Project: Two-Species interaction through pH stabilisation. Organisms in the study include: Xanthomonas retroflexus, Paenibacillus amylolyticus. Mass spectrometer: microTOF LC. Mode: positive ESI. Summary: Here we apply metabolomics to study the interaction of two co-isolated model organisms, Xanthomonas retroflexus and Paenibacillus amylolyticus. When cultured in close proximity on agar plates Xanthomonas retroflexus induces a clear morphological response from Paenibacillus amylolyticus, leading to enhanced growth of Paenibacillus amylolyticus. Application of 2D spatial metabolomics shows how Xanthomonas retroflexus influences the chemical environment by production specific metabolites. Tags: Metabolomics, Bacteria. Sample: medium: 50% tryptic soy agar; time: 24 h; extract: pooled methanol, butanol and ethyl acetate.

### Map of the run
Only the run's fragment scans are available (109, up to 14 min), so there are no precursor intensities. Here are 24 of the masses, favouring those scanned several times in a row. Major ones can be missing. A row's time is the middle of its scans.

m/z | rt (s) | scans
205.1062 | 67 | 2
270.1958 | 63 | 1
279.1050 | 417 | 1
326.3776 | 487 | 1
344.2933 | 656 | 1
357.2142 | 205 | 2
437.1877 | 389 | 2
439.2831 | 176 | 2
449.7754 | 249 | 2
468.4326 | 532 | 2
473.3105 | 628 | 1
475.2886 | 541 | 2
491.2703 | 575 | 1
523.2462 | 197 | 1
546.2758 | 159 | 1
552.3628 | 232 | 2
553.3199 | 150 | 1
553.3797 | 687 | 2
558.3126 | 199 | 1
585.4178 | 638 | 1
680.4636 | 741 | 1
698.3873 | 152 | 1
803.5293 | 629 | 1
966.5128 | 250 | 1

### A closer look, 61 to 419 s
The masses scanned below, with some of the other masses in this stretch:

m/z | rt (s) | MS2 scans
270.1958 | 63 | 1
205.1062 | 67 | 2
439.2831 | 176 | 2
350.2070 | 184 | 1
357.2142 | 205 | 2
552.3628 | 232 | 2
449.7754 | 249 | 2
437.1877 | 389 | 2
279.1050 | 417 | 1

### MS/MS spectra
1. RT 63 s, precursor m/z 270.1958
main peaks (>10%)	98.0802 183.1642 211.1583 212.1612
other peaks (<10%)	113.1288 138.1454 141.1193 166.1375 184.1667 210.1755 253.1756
Best ion formula, uncertain: C12H24N5O2+. A better scan would help confirm this.

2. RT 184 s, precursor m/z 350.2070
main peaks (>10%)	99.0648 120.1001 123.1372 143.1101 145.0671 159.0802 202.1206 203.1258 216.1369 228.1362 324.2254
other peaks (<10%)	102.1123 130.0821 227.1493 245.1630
Best ion formula, uncertain: C18H28N3O4+.
Fragment ions: m/z 228.1362 C10H18N3O3+; m/z 202.1206 C8H16N3O3+; m/z 145.0671 C10H9O+

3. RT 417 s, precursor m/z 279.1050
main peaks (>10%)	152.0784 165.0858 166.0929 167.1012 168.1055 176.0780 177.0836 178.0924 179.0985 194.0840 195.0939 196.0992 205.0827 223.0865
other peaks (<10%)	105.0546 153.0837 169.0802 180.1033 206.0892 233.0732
Best ion formula, uncertain: C18H15O3+. A better scan would help confirm this. Some main peaks are unassigned, so the spectrum may be mixed.

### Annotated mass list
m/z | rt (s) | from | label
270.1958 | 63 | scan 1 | tentatively C12H24N5O2+
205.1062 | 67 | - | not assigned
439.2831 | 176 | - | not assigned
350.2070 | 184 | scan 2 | tentatively C18H28N3O4+
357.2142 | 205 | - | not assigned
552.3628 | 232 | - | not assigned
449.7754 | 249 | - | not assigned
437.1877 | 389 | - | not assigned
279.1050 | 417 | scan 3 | tentatively C18H15O3+ (the spectrum may be mixed)